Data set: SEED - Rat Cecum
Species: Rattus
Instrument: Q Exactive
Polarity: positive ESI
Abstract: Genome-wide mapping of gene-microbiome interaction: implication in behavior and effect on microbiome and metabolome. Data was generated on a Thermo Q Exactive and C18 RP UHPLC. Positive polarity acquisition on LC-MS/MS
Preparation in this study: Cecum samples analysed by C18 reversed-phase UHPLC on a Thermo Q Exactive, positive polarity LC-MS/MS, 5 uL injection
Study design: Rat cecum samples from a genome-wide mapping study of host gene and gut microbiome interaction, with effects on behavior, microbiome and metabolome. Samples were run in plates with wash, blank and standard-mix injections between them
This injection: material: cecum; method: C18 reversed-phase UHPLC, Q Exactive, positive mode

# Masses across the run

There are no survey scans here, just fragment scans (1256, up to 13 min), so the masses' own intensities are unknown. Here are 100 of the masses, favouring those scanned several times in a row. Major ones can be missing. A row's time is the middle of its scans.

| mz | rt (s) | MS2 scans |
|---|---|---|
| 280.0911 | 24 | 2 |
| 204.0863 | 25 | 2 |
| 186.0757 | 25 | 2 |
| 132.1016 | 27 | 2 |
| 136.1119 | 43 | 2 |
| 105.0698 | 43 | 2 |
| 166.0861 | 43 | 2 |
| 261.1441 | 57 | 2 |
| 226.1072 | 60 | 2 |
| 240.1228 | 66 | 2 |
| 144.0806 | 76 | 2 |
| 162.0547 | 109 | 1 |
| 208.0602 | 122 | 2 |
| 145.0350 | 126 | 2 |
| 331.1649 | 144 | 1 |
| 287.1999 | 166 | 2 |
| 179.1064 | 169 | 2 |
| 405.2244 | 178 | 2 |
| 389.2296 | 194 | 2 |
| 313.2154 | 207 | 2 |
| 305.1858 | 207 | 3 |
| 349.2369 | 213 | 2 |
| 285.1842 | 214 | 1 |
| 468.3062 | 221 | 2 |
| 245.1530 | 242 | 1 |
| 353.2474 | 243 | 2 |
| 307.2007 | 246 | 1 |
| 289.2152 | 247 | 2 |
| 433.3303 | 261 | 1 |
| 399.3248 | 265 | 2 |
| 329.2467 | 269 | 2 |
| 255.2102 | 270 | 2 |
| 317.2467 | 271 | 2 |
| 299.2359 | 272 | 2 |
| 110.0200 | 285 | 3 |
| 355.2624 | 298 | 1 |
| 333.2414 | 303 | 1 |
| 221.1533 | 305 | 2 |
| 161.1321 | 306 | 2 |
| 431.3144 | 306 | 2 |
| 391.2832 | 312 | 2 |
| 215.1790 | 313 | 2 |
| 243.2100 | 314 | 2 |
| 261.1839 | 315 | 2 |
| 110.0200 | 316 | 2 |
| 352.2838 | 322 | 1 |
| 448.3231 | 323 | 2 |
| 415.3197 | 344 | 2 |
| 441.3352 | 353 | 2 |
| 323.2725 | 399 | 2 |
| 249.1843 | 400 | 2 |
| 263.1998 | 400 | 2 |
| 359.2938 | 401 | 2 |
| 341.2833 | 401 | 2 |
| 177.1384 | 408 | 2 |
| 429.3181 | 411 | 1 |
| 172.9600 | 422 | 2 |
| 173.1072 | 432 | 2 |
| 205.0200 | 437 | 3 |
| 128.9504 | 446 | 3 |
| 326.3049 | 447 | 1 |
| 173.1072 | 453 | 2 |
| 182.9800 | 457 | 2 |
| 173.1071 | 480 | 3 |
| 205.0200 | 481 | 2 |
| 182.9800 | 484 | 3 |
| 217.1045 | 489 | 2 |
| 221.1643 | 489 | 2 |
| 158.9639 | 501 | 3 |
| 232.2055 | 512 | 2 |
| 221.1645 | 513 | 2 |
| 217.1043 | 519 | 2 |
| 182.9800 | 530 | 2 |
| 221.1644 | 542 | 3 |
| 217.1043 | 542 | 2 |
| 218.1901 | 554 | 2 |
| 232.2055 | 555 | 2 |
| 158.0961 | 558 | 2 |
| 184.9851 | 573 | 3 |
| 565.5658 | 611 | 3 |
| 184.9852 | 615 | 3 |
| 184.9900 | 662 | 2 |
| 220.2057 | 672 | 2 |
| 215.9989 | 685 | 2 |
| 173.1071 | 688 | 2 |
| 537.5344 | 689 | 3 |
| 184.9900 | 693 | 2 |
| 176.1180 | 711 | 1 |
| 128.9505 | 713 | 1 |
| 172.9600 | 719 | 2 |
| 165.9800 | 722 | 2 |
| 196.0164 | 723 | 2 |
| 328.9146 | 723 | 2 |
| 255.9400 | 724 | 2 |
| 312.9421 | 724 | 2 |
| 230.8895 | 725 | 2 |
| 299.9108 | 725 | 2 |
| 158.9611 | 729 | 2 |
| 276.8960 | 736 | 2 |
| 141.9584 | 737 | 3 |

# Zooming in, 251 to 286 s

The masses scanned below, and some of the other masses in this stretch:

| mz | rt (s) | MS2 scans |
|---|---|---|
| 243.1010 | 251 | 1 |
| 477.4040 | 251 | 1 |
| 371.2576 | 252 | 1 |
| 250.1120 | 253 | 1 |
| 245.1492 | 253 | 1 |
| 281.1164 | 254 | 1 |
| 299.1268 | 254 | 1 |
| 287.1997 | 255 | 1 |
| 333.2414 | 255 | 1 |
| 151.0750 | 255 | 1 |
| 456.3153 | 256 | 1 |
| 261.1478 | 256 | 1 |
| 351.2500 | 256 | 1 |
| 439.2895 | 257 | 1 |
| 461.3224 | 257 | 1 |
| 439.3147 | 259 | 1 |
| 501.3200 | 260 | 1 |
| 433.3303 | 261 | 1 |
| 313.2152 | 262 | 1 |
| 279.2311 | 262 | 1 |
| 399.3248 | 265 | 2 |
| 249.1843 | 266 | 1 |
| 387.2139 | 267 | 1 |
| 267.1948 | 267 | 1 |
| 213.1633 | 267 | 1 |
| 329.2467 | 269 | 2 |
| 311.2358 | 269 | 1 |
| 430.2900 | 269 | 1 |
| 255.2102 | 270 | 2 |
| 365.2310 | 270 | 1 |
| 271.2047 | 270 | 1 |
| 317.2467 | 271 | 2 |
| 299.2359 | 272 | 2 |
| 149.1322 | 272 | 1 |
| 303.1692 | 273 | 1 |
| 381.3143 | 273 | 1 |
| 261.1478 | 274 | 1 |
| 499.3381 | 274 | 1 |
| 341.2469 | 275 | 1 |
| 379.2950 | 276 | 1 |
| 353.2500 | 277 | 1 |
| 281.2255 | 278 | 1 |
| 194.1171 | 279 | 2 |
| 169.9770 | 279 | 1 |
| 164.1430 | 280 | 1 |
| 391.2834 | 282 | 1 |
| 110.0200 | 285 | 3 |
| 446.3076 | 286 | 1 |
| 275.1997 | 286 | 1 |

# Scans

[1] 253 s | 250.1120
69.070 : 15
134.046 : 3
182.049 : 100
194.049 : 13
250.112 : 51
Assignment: Likely N-(3-methylbut-2-enyl)-2-methylsulfanyl-7H-purin-6-amine, CSc1nc(NCC=C(C)C)c2[nH]cnc2n1 (C11H15N5S, [M+H]+). (p = 0.73).
Structure candidates for C11H15N5S [M+H]+, most likely first:
  N-(3-methylbut-2-enyl)-2-methylsulfanyl-7H-purin-6-amine, CSc1nc(NCC=C(C)C)c2[nH]cnc2n1 (0.73)
  not listed (0.27)
Peak assignments:
  69.070 = C5H9+
  182.049 = C6H8N5S+
  194.049 = C7H8N5S+
  250.112 = C11H16N5S+ precursor

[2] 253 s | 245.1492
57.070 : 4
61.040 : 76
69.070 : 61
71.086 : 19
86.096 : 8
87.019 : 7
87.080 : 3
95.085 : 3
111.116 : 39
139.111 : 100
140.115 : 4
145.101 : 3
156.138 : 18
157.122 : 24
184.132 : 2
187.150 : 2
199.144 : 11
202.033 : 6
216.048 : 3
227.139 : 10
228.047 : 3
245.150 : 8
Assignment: Composition C11H21N2O4+; not identified further. (p = 1.00).
Peak assignments:
  57.070 = C4H9+
  69.070 = C5H9+
  71.086 = C5H11+
  86.096 = C5H12N+
  87.019 = C2H3N2O2+
  111.116 = C8H15+
  139.111 = C9H15O+
  156.138 = C9H18NO+
  157.122 = C9H17O2+
  199.144 = C10H19N2O2+
  227.139 = C11H19N2O3+
  245.150 = C11H21N2O4+ precursor

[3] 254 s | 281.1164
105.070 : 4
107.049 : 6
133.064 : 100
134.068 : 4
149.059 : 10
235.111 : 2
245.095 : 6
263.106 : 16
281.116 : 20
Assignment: Composition C18H17O3+; not identified further. (p = 0.98).
Peak assignments:
  105.070 = C8H9+
  107.049 = C7H7O+
  133.064 = C9H9O+
  149.059 = C9H9O2+
  245.095 = C18H13O+
  263.106 = C18H15O2+
  281.116 = C18H17O3+ precursor

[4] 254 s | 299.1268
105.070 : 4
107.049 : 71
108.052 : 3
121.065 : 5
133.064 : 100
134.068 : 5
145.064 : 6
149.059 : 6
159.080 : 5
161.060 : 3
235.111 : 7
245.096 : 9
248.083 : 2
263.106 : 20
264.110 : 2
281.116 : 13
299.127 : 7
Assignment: Enterolactone, C18H18O4, [M+H]+, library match (level 2). SMILES c1ccc(CC2COC(=O)C2Cc2cccc(O)c2)cc1O.
Peak assignments:
  105.070 = C8H9+
  107.049 = C7H7O+
  121.065 = C8H9O+
  133.064 = C9H9O+
  145.064 = C10H9O+
  149.059 = C9H9O2+
  159.080 = C11H11O+
  161.060 = C10H9O2+
  235.111 = C17H15O+
  245.096 = C18H13O+
  263.106 = C18H15O2+
  281.116 = C18H17O3+
  299.127 = C18H19O4+ precursor

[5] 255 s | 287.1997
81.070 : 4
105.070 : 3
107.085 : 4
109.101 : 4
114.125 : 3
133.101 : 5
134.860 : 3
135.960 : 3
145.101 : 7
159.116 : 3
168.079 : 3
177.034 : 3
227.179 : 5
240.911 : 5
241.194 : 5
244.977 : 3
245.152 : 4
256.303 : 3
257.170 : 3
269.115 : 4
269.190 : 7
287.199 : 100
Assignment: Composition C19H27O2+; not identified further. (p = 1.00).
Peak assignments:
  81.070 = C6H9+
  105.070 = C8H9+
  107.085 = C8H11+
  109.101 = C8H13+
  133.101 = C10H13+
  145.101 = C11H13+
  159.116 = C12H15+
  227.179 = C17H23+
  241.194 = C18H25+
  245.152 = C16H21O2+
  269.190 = C19H25O+
  287.199 = C19H27O2+ precursor

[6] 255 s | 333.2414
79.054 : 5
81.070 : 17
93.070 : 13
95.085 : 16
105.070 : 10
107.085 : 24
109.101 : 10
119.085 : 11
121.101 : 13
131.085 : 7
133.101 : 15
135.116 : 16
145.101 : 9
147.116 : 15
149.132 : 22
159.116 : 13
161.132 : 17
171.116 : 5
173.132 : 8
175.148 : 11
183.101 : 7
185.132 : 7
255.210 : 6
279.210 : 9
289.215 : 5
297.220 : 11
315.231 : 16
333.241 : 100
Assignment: Composition C21H33O3+; not identified further. (p = 1.00).
Peak assignments:
  79.054 = C6H7+
  81.070 = C6H9+
  93.070 = C7H9+
  95.085 = C7H11+
  105.070 = C8H9+
  107.085 = C8H11+
  109.101 = C8H13+
  119.085 = C9H11+
  121.101 = C9H13+
  131.085 = C10H11+
  133.101 = C10H13+
  135.116 = C10H15+
  145.101 = C11H13+
  147.116 = C11H15+
  149.132 = C11H17+
  159.116 = C12H15+
  161.132 = C12H17+
  171.116 = C13H15+
  173.132 = C13H17+
  175.148 = C13H19+
  183.101 = C10H15O3+
  185.132 = C14H17+
  255.210 = C19H27+
  279.210 = C21H27+
  289.215 = C19H29O2+
  297.220 = C21H29O+
  315.231 = C21H31O2+
  333.241 = C21H33O3+ precursor

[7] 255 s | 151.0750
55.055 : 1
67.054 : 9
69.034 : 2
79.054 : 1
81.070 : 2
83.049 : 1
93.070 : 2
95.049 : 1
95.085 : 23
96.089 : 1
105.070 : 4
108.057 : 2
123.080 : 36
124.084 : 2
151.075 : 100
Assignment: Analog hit: 4-Methylcatechol | Cc1ccc(O)c(O)c1 | [M+H]+ | delta +26.0157 | +C2H2. Likely C9H10O2, observed as [M+H]+. Suggests C2H2 more (two carbons and a double bond). The link is tentative.
Peak assignments:
  55.055 = C4H7+
  67.054 = C5H7+
  69.034 = C4H5O+
  79.054 = C6H7+
  81.070 = C6H9+
  83.049 = C5H7O+
  93.070 = C7H9+
  95.049 = C6H7O+
  95.085 = C7H11+
  105.070 = C8H9+
  123.080 = C8H11O+
  151.075 = C9H11O2+ precursor

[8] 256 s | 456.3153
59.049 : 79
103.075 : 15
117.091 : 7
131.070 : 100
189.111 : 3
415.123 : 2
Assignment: Ion C21H46NO9+, likely [M+NH4]+ of C21H42O9; structure open. (p = 0.99).
Structure candidates for C21H42O9 [M+NH4]+, most likely first:
  CC(O)COC(C)COC(C)COC(C)COC(C)COC(C)COC(C)C(=O)O (in silico) (0.15)
  CC(O)COC(C)COC(C)COC(C)COC(C)COC(C)COCCC(=O)O (0.05)
  not listed (0.80)
Peak assignments:
  59.049 = C3H7O+
  103.075 = C5H11O2+
  117.091 = C6H13O2+
  131.070 = C6H11O3+

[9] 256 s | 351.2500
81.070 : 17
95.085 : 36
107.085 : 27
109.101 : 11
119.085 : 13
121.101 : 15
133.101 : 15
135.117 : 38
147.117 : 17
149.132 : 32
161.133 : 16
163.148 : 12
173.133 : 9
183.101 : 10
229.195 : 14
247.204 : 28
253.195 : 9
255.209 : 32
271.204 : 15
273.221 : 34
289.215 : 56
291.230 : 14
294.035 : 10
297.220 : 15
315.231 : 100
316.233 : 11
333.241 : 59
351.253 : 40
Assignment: Small ions: 149.132 C11H17+, 147.117 C11H15+, 135.117 C10H15+, 133.101 C10H13+, 121.101 C9H13+, 119.085 C9H11+, 109.101 C8H13+, 107.085 C8H11+, 95.085 C7H11+, 81.070 C6H9+.

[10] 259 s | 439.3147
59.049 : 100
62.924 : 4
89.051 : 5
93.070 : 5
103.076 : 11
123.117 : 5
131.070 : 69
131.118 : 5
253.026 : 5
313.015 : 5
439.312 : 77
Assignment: Ranked ion formulas (unconfirmed): C24H43N2O5+ 0.36. Small ions: 131.118 C6H15N2O+, 131.070 C6H11O3+, 103.076 C5H11O2+, 59.049 C3H7O+.

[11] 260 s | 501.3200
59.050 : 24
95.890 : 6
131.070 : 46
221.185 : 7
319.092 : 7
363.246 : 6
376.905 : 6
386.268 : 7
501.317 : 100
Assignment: Best ion formula, uncertain: C30H45O6+. (p = 0.50).
Structure candidates for C30H44O6 [M+H]+, most likely first:
  Ganolucidic acid A, CC(CC(=O)CC(C)C1CC(O)C2(C)C3=C(C(=O)CC12C)C1(C)CCC(=O)C(C)(C)C1CC3)C(=O)O (0.11)
  not listed (0.89)
Peak assignments:
  59.050 = C3H7O+
  131.070 = C6H11O3+
  501.317 = C30H45O6+ precursor

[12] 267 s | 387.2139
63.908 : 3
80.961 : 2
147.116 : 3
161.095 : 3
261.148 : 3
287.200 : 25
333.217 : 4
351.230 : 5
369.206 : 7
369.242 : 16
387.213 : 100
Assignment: Ion C21H32NaO5+, likely [M+Na]+ of C21H32O5; structure open.

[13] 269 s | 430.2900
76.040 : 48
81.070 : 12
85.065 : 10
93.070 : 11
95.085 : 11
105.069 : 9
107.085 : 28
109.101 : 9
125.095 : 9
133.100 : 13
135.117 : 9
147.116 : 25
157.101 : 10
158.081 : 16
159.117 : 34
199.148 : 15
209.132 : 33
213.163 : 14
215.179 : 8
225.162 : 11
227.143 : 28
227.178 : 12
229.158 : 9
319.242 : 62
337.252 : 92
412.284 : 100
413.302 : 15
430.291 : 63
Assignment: Small ions: 159.117 C12H15+, 158.081 C7H12NO3+, 157.101 C12H13+, 147.116 C11H15+, 135.117 C10H15+, 109.101 C8H13+, 107.085 C8H11+, 105.069 C8H9+, 95.085 C7H11+, 93.070 C7H9+, 85.065 C5H9O+, 81.070 C6H9+, 76.040 C2H6NO2+.

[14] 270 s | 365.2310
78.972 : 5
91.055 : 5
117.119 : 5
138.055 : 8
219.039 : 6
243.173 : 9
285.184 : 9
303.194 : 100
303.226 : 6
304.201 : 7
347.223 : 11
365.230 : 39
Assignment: Elutes with scan 12, and the two masses fit one molecule, C21H32O5, as [M+Na]+ there and [M+H]+ here. That would make the ion C21H33O5+.
Structure candidates for C21H32O5 [M+H]+, most likely first:
  CC(O)C1CCC2(O)C3=CC(=O)C4CC(O)C(O)CC4(C)C3CCC12C (0.27)
  CC1(CCC2(C)C3=CCCC(C)(C=O)C3CCC23OCCO3)OCCO1 (0.06)
  CC1(C2CCC3(C)C(CCC34OCCO4)C2CO)CC2CCC1C(=O)O2 (0.03)
  not listed (0.64)
Peak assignments:
  91.055 = C7H7+
  243.173 = C17H23O+
  285.184 = C19H25O2+
  303.194 = C19H27O3+
  365.230 = C21H33O5+ precursor

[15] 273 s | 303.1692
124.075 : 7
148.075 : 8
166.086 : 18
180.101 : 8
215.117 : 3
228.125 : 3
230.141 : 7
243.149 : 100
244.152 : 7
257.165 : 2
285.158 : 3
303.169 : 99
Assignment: Tentatively CCC1=C(C)C(=O)NC1=Cc1[nH]c(C)c(CCC(=O)O)c1C or a related isomer (C17H22N2O3, [M+H]+). (p = 0.52). Likely class: Tetrapyrroles and derivatives.
Structure candidates for C17H22N2O3 [M+H]+, most likely first:
  CCC1=C(C)C(=O)NC1=Cc1[nH]c(C)c(CCC(=O)O)c1C (0.29)
  CCC1=C(CC)C(=Cc2[nH]cc(CCC(=O)O)c2C)NC1=O (0.05)
  CCC1=C(C)C(=O)NC1=Cc1cc(C)c(CCCC(=O)O)[nH]1 (0.04)
  not listed (0.62)
Peak assignments:
  124.075 = C7H10NO+
  148.075 = C9H10NO+
  166.086 = C9H12NO2+
  180.101 = C10H14NO2+
  243.149 = C15H19N2O+
  303.169 = C17H23N2O3+ precursor

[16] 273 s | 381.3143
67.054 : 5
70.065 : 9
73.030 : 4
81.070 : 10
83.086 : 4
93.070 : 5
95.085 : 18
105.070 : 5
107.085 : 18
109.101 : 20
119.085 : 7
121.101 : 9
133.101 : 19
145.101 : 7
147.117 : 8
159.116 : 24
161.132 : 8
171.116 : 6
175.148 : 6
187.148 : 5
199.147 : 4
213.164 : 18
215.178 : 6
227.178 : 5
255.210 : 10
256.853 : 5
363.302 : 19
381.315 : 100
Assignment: Small ions: 171.116 C13H15+, 161.132 C12H17+, 159.116 C12H15+, 147.117 C11H15+, 145.101 C11H13+, 133.101 C10H13+, 121.101 C9H13+, 119.085 C9H11+, 109.101 C8H13+, 107.085 C8H11+, 105.070 C8H9+, 95.085 C7H11+, 93.070 C7H9+, 83.086 C6H11+, 81.070 C6H9+, 70.065 C4H8N+, 67.054 C5H7+. Possible markers: 70.065 (proline immonium).

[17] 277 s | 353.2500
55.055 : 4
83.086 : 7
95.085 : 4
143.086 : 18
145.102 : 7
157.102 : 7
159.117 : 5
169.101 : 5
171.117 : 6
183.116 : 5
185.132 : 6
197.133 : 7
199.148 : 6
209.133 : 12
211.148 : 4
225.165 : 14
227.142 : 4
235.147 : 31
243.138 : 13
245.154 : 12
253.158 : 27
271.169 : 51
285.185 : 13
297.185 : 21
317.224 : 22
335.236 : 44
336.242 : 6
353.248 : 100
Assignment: Small ions: 95.085 C7H11+, 83.086 C6H11+, 55.055 C4H7+.

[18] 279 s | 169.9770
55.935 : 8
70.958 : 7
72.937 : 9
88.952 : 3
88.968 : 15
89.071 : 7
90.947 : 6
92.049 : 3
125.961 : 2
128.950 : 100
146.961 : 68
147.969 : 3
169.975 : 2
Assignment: Reads as inorganic or metal-containing ion. (p = 0.80)

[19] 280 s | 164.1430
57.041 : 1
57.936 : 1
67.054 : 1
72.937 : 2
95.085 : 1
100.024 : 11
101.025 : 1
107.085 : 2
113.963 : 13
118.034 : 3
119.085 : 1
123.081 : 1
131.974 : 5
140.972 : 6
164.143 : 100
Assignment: Composition C11H18N+; not identified further. This scan alone may not settle the call.

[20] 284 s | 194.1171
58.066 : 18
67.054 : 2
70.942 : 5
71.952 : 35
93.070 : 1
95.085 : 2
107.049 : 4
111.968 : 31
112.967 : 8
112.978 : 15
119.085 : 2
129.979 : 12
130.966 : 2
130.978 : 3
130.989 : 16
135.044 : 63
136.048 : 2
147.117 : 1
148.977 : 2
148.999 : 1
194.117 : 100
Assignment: Ion C11H16NO2+, likely [M]+ of C11H16NO2; structure open.

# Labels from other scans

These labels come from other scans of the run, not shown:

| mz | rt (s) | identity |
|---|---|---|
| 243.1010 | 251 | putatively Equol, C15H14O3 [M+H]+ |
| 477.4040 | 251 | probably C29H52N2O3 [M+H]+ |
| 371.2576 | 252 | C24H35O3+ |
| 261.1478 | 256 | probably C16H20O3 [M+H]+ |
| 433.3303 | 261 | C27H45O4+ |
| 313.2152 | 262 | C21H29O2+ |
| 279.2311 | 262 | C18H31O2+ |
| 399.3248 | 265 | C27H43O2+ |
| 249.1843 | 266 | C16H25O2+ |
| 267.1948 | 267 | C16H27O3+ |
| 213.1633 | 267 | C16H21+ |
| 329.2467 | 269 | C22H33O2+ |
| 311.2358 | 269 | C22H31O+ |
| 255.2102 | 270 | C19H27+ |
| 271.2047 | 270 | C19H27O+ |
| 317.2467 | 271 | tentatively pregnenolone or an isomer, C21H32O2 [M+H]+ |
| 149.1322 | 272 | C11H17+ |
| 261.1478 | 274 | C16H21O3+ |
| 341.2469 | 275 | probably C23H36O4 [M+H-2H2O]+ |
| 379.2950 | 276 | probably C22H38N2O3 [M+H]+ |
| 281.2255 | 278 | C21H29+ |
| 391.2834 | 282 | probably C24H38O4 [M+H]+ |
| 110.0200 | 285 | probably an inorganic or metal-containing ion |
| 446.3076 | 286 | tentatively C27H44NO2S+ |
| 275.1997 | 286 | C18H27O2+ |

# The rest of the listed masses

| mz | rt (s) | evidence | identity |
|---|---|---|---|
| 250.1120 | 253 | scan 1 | likely N-(3-methylbut-2-enyl)-2-methylsulfanyl-7H-purin-6-amine, C11H15N5S [M+H]+ |
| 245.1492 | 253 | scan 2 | C11H21N2O4+ |
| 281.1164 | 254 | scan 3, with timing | probably [M+H-H2O]+ of the molecule that gives 299.1268 (putatively Enterolactone) |
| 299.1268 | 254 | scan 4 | putatively Enterolactone, C18H18O4 [M+H]+ |
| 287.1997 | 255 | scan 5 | C19H27O2+ |
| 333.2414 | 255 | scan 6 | C21H33O3+ |
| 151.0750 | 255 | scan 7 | probably C9H10O2 [M+H]+ |
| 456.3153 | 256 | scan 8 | probably C21H42O9 [M+NH4]+ |
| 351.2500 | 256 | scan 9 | unknown |
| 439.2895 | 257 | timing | probably [M+H]+ of the molecule that gives 456.3153 (C21H42O9) |
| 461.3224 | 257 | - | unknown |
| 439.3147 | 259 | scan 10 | unknown |
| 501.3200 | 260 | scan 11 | tentatively C30H45O6+ |
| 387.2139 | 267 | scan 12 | probably C21H32O5 [M+Na]+ |
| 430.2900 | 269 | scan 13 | unknown |
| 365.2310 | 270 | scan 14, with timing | probably [M+H]+ of the molecule that gives 387.2139 (C21H32O5) |
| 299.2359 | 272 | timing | probably [M+H-H2O]+ of the molecule that gives 317.2467 (tentatively pregnenolone or an isomer) |
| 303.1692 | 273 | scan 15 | tentatively CCC1=C(C)C(=O)NC1=Cc1[nH]c(C)c(CCC(=O)O)c1C or an isomer, C17H22N2O3 [M+H]+ |
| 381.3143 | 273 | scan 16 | unknown |
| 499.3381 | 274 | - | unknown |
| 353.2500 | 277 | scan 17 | unknown |
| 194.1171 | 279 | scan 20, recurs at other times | probably C11H16NO2 [M]+ (perhaps background, or a peak's tail) |
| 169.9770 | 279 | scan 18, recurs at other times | probably an inorganic or metal-containing ion (perhaps background, or a peak's tail) |
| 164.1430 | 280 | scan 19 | probably C11H18N+ |

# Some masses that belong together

- At 254 s, 2 masses probably come from one molecule, putatively Enterolactone (C18H18O4): 299.1268 [M+H]+ and 281.1164 [M+H-H2O]+.
- At 256 s, 2 masses probably come from one molecule, C21H42O9: 456.3153 [M+NH4]+ and 439.2895 [M+H]+.
- At 267 s, 2 masses probably come from one molecule, C21H32O5: 387.2139 [M+Na]+ and 365.2310 [M+H]+.
- At 271 s, 2 masses probably come from one molecule, tentatively pregnenolone or an isomer (C21H32O2): 317.2467 [M+H]+ and 299.2359 [M+H-H2O]+.